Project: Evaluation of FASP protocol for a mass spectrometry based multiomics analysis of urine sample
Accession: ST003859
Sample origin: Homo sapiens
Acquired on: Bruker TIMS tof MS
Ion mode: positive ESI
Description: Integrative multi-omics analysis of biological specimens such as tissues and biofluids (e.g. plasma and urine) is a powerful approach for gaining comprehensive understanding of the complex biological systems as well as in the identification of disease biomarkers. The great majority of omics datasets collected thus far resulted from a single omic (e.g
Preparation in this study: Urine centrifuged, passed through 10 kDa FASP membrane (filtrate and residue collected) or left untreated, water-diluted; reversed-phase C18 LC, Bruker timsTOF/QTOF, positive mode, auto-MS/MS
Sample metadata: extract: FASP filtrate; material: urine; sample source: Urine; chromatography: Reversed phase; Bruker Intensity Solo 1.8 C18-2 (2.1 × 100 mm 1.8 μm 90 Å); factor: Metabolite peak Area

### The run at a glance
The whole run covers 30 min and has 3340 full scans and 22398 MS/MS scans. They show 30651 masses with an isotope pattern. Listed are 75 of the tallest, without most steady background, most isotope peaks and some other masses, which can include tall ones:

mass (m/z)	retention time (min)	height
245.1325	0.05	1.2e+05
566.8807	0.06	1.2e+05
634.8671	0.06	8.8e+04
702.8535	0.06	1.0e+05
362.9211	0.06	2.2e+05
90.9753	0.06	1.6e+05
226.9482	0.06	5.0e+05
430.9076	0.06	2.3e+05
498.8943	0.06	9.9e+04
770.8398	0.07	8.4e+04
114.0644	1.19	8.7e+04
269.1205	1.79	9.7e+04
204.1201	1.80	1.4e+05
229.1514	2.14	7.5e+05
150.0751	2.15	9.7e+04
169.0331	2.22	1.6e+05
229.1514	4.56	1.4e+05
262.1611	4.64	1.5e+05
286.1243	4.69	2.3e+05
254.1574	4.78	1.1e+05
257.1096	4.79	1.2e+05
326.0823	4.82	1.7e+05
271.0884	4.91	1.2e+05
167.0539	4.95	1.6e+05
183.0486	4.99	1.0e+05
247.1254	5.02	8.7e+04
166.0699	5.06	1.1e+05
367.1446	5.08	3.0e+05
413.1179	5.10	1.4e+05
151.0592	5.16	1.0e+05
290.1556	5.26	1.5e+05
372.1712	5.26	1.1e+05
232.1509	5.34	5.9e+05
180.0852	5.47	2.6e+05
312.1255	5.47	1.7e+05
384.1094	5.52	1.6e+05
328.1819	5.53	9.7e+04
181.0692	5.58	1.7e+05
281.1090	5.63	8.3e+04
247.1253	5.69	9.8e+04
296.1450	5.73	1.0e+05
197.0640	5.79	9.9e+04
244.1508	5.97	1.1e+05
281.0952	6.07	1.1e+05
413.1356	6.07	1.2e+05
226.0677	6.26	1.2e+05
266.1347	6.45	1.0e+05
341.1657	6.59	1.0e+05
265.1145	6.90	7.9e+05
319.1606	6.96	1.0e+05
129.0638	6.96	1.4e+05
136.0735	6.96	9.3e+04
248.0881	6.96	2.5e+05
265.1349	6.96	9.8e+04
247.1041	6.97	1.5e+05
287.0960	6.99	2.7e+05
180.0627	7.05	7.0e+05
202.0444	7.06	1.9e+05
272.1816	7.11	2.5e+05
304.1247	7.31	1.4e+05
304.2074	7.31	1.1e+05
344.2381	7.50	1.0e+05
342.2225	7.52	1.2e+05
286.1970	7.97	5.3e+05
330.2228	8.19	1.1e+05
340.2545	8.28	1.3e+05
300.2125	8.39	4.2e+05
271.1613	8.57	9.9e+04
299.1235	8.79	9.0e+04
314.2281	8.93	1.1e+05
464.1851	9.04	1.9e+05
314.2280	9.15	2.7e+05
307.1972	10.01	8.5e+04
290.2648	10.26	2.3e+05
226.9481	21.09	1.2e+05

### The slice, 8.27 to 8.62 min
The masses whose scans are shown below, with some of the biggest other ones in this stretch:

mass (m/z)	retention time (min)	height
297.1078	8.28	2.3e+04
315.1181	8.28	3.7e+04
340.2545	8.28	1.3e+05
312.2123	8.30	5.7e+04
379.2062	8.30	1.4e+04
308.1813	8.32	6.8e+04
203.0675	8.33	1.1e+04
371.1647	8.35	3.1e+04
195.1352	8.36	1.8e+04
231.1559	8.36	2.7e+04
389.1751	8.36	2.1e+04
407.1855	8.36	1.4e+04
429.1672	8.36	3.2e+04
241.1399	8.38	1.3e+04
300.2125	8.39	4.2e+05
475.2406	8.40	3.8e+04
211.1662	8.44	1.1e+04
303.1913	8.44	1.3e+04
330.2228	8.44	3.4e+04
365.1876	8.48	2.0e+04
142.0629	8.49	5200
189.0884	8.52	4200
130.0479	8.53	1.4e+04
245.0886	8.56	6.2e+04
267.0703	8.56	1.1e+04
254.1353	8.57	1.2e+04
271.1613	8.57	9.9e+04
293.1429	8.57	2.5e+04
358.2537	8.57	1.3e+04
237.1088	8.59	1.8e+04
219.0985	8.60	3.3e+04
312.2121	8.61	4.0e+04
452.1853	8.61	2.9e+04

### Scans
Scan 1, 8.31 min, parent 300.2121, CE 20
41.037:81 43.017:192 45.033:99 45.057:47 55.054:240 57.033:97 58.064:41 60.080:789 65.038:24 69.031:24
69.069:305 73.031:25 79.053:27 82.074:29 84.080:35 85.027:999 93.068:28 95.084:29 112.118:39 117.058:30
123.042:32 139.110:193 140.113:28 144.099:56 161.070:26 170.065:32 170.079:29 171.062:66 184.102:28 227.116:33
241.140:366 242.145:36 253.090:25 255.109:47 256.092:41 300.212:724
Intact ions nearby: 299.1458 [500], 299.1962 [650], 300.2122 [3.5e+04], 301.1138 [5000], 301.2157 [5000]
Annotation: Composition C16H30NO4+; not identified further. Confidence 1.00. Likely class: Fatty Acyls.
Annotated peaks: m/z 300.212 C16H30NO4+ precursor; m/z 241.140 C13H21O4+ (C3H9N lost); m/z 171.062 C8H11O4+; m/z 139.110 C9H15O+; m/z 85.027 C4H5O2+; m/z 69.069 C5H9+; m/z 60.080 C3H10N+; m/z 58.064 C3H8N+; m/z 57.033 C3H5O+; m/z 55.054 C4H7+; m/z 45.033 C2H5O+; m/z 43.017 C2H3O+; m/z 41.037 C3H5+

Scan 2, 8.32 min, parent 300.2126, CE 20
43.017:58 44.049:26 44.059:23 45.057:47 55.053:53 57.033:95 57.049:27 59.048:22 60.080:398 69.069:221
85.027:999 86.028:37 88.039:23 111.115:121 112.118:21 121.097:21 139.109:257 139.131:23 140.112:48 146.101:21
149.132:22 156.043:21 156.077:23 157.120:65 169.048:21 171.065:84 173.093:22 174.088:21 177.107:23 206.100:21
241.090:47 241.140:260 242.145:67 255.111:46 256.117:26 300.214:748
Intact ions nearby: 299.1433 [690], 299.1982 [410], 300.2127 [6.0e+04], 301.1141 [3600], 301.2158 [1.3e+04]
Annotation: Composition C16H30NO4+; not identified further. Confidence 1.00. Likely class: Fatty Acyls.
Annotated peaks: m/z 300.214 C16H30NO4+ precursor; m/z 241.140 C13H21O4+ (C3H9N lost); m/z 171.065 C8H11O4+; m/z 139.109 C9H15O+; m/z 111.115 C8H15+; m/z 85.027 C4H5O2+; m/z 69.069 C5H9+; m/z 60.080 C3H10N+; m/z 57.033 C3H5O+; m/z 55.053 C4H7+; m/z 43.017 C2H3O+

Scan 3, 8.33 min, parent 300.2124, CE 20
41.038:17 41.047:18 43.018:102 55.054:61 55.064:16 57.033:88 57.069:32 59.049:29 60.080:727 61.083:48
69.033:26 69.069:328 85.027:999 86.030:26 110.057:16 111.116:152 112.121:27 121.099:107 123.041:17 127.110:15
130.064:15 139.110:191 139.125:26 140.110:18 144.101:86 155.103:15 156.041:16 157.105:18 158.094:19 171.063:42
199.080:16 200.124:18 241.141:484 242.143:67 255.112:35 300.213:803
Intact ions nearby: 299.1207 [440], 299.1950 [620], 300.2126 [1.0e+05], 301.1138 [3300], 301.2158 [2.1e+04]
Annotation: Composition C16H30NO4+; not identified further. Confidence 1.00. Likely class: Fatty Acyls.
Annotated peaks: m/z 300.213 C16H30NO4+ precursor; m/z 241.141 C13H21O4+ (C3H9N lost); m/z 171.063 C8H11O4+; m/z 144.101 C7H14NO2+; m/z 139.110 C9H15O+; m/z 121.099 C9H13+; m/z 111.116 C8H15+; m/z 85.027 C4H5O2+; m/z 69.069 C5H9+; m/z 60.080 C3H10N+; m/z 57.033 C3H5O+; m/z 55.054 C4H7+; m/z 43.018 C2H3O+

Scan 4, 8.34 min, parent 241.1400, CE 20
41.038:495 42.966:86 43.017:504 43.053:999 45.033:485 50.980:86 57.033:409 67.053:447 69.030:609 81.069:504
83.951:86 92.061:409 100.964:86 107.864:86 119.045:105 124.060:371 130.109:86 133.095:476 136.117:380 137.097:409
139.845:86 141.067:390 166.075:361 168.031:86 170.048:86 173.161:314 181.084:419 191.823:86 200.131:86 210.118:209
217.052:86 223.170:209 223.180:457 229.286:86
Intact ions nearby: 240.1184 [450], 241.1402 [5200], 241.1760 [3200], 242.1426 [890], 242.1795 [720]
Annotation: Elutes with scan 1, whose fragments include this mass, so it may be a piece broken off in the ion source. Without that clue: Composition C13H21O4+; not identified further. Possibly formed in the source. Confidence 0.98.
Annotated peaks: m/z 181.084 C10H13O3+ (C3H8O lost); m/z 137.097 C9H13O+; m/z 81.069 C6H9+; m/z 67.053 C5H7+; m/z 57.033 C3H5O+; m/z 45.033 C2H5O+; m/z 43.053 C3H7+; m/z 43.017 C2H3O+; m/z 41.038 C3H5+

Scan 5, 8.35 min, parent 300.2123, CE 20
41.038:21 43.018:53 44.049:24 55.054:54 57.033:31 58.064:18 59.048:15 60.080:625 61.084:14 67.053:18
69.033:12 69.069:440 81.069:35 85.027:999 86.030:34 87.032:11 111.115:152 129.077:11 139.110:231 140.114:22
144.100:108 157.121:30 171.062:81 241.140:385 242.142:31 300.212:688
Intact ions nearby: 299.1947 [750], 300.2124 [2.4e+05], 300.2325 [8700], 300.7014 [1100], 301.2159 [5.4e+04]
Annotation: Composition C16H30NO4+; not identified further. Confidence 1.00.
Annotated peaks: m/z 300.212 C16H30NO4+ precursor; m/z 241.140 C13H21O4+ (C3H9N lost); m/z 171.062 C8H11O4+; m/z 144.100 C7H14NO2+; m/z 139.110 C9H15O+; m/z 111.115 C8H15+; m/z 85.027 C4H5O2+; m/z 69.069 C5H9+; m/z 60.080 C3H10N+; m/z 55.054 C4H7+; m/z 43.018 C2H3O+

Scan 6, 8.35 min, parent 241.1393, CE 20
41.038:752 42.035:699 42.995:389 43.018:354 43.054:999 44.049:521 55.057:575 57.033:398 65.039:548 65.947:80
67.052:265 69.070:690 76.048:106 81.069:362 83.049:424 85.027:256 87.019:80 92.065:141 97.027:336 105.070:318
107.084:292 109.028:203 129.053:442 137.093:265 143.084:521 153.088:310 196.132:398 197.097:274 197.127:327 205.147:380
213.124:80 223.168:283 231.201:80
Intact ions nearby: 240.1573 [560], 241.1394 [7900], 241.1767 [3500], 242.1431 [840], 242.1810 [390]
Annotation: Appears at about the same time as scan 1, whose fragments include this mass, so it may be a piece broken off in the ion source. From this scan alone: Composition C13H21O4+; not identified further. Possibly formed in the source. Confidence 0.98.
Annotated peaks: m/z 153.088 C9H13O2+ (C4H8O2 lost); m/z 143.084 C11H11+; m/z 129.053 C6H9O3+; m/z 109.028 C6H5O2+; m/z 107.084 C8H11+; m/z 105.070 C8H9+; m/z 97.027 C5H5O2+; m/z 85.027 C4H5O2+; m/z 83.049 C5H7O+; m/z 81.069 C6H9+; m/z 69.070 C5H9+; m/z 65.039 C5H5+; m/z 57.033 C3H5O+; m/z 43.054 C3H7+; m/z 43.018 C2H3O+; m/z 41.038 C3H5+

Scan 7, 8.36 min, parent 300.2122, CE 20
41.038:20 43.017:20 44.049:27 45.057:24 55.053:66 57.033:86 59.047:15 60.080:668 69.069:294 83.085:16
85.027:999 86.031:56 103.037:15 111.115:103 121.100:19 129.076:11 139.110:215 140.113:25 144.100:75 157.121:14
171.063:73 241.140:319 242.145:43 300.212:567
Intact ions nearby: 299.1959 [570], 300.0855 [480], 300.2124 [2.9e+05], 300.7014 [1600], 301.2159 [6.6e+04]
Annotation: Composition C16H30NO4+; not identified further. Confidence 1.00.
Annotated peaks: m/z 300.212 C16H30NO4+ precursor; m/z 241.140 C13H21O4+ (C3H9N lost); m/z 171.063 C8H11O4+; m/z 144.100 C7H14NO2+; m/z 139.110 C9H15O+; m/z 111.115 C8H15+; m/z 85.027 C4H5O2+; m/z 69.069 C5H9+; m/z 60.080 C3H10N+; m/z 57.033 C3H5O+; m/z 55.053 C4H7+

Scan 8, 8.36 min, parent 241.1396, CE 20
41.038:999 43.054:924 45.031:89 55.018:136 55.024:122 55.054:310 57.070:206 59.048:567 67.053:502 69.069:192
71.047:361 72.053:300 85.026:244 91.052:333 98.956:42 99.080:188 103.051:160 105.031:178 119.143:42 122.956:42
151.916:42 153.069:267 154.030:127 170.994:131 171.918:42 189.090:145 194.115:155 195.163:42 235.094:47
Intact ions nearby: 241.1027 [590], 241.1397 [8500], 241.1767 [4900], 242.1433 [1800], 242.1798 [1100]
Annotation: Appears at about the same time as scan 1, which has this ion among its fragments, so it may be a piece formed before the scan. Without that clue: Composition C13H21O4+; not identified further. Possibly formed in the source. Confidence 0.98.
Annotated peaks: m/z 189.090 C12H13O2+; m/z 153.069 C12H9+; m/z 105.031 C7H5O+; m/z 99.080 C6H11O+; m/z 91.052 C7H7+; m/z 71.047 C4H7O+; m/z 69.069 C5H9+; m/z 67.053 C5H7+; m/z 59.048 C3H7O+; m/z 57.070 C4H9+; m/z 55.054 C4H7+; m/z 55.018 C3H3O+; m/z 43.054 C3H7+; m/z 41.038 C3H5+

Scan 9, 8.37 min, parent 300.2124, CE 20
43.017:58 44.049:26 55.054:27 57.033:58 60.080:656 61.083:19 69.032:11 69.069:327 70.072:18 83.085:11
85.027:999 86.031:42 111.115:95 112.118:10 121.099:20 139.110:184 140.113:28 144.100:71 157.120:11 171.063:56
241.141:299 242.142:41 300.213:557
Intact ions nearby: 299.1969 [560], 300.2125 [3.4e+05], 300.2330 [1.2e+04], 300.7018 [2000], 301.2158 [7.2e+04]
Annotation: Composition C16H30NO4+; not identified further. Confidence 1.00. Likely class: Fatty Acyls.
Annotated peaks: m/z 300.213 C16H30NO4+ precursor; m/z 241.141 C13H21O4+ (C3H9N lost); m/z 171.063 C8H11O4+; m/z 144.100 C7H14NO2+; m/z 139.110 C9H15O+; m/z 111.115 C8H15+; m/z 85.027 C4H5O2+; m/z 69.069 C5H9+; m/z 60.080 C3H10N+; m/z 57.033 C3H5O+; m/z 43.017 C2H3O+

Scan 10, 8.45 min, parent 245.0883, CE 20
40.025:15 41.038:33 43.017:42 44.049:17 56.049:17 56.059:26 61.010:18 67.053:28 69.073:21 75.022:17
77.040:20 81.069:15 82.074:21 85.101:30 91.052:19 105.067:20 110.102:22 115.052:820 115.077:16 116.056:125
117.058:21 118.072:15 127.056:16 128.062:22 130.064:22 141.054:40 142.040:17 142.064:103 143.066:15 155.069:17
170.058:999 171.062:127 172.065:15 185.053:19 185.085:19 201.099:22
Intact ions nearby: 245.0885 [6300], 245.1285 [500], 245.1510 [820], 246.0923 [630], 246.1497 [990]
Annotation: C13H13N2O3+; most likely C13H12N2O3 as [M+H]+. No structure assigned. Confidence 0.96. Likely class: Carboxylic acids and derivatives.
Annotated peaks: m/z 170.058 C11H8NO+ (C2H5NO2 lost); m/z 142.064 C10H8N+; m/z 141.054 C7H9O3+; m/z 115.052 C9H7+; m/z 43.017 C2H3O+

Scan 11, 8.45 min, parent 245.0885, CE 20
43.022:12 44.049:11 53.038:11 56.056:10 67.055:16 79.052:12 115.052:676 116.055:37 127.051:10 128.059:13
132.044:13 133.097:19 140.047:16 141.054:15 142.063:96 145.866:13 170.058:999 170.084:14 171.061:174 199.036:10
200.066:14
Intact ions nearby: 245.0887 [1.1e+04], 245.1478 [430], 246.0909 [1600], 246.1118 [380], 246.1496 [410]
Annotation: C13H13N2O3+; most likely C13H12N2O3 as [M+H]+. No structure assigned. Confidence 0.99. Likely class: Carboxylic acids and derivatives.
Annotated peaks: m/z 170.058 C11H8NO+ (C2H5NO2 lost); m/z 142.063 C10H8N+; m/z 115.052 C9H7+

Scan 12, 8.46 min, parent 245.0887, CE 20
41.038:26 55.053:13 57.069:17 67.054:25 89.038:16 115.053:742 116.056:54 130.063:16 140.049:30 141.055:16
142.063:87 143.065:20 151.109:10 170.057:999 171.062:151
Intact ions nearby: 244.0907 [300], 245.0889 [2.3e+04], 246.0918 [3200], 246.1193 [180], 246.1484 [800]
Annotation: C13H13N2O3+; most likely C13H12N2O3 as [M+H]+. No structure assigned. Confidence 0.99.
Annotated peaks: m/z 170.057 C11H8NO+ (C2H5NO2 lost); m/z 142.063 C10H8N+; m/z 115.053 C9H7+

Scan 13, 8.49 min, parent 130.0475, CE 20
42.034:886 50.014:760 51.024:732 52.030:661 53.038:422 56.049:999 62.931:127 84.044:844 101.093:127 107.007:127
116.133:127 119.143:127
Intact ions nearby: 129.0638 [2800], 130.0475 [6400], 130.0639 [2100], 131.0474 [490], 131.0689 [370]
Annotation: C5H8NO3+; most likely C5H7NO3 as [M+H]+. No structure assigned. This scan alone may not settle the call. Confidence 0.89.
Possible structures for C5H7NO3 [M+H]+ (probability): Pyroglutamic acid, O=C1CCC(C(=O)O)N1, p=8%; 4-hydroxy-2,3-dihydro-1H-pyrrole-2-carboxylic acid, O=C(O)C1CC(O)=CN1, p=3%; not listed, p=89%
Annotated peaks: m/z 84.044 C4H6NO+ (CH2O2 lost); m/z 56.049 C3H6N+ (C2H2O3 lost); m/z 53.038 C4H5+ (CH3NO3 lost); m/z 51.024 C4H3+ (CH5NO3 lost); m/z 42.034 C2H4N+ (C3H4O3 lost)

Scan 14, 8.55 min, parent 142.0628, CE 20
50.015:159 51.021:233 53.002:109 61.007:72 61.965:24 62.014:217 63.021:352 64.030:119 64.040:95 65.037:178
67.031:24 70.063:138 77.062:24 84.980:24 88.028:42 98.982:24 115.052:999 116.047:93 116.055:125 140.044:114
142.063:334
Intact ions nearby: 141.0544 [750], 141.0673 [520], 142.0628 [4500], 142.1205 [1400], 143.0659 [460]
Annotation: Tentative composition C10H8N+. This scan alone may not settle the call. Confidence 0.73.
Annotated peaks: m/z 142.063 C10H8N+ precursor; m/z 115.052 C9H7+ (HCN lost); m/z 65.037 C5H5+ (C5H3N lost); m/z 63.021 C5H3+ (C5H5N lost)

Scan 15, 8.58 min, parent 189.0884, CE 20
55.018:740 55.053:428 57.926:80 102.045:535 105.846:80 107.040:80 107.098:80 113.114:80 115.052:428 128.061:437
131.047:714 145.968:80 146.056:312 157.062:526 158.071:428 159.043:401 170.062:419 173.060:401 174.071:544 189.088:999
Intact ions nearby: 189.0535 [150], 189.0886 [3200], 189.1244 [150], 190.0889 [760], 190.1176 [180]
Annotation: Composition C12H13O2+; not identified further. Possibly formed in the source. Confidence 0.98.
Annotated peaks: m/z 189.088 C12H13O2+ precursor; m/z 173.060 C11H9O2+ (CH4 lost); m/z 159.043 C10H7O2+ (C2H6 lost); m/z 157.062 C11H9O+ (CH4O lost); m/z 131.047 C9H7O+ (C3H6O lost); m/z 115.052 C9H7+ (C3H6O2 lost); m/z 55.053 C4H7+; m/z 55.018 C3H3O+

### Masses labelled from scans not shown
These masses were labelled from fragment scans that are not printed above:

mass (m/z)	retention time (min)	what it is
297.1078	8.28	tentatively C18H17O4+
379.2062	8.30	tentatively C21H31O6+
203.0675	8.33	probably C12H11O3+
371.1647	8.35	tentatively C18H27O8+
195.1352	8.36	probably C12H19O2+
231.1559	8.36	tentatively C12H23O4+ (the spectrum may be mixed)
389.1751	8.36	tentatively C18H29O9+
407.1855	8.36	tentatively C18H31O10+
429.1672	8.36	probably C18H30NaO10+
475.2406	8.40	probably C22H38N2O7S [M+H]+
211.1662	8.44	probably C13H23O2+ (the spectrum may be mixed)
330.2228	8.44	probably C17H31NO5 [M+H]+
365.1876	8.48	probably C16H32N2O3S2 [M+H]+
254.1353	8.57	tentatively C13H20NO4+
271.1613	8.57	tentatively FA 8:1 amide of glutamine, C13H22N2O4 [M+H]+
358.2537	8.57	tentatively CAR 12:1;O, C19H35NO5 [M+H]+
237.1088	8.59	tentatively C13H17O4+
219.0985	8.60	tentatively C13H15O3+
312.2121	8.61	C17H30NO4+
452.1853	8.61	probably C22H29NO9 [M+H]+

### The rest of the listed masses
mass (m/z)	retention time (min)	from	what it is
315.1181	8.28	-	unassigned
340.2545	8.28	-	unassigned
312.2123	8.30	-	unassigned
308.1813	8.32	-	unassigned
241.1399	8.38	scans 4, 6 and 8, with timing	C13H21O4+, probably an in-source fragment of the molecule that gives 300.2125 (C16H30NO4+)
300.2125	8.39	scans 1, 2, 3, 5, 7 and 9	C16H30NO4+
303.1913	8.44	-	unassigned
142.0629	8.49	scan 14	tentatively C10H8N+
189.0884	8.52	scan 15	probably C12H13O2+
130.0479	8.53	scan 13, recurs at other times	probably C5H7NO3 [M+H]+ (perhaps background, or a peak's tail)
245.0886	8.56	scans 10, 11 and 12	probably C13H12N2O3 [M+H]+
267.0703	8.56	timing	probably [M+Na]+ of the molecule that gives 245.0886 (C13H12N2O3)
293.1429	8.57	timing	probably [M+Na]+ of the molecule that gives 271.1613 (tentatively FA 8:1 amide of glutamine)

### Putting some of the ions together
- At 8.56 min, 2 masses probably come from one molecule, C13H12N2O3: 245.0886 [M+H]+ and 267.0703 [M+Na]+.
- At 8.57 min, 2 masses probably come from one molecule, tentatively FA 8:1 amide of glutamine (C13H22N2O4): 271.1613 [M+H]+ and 293.1429 [M+Na]+.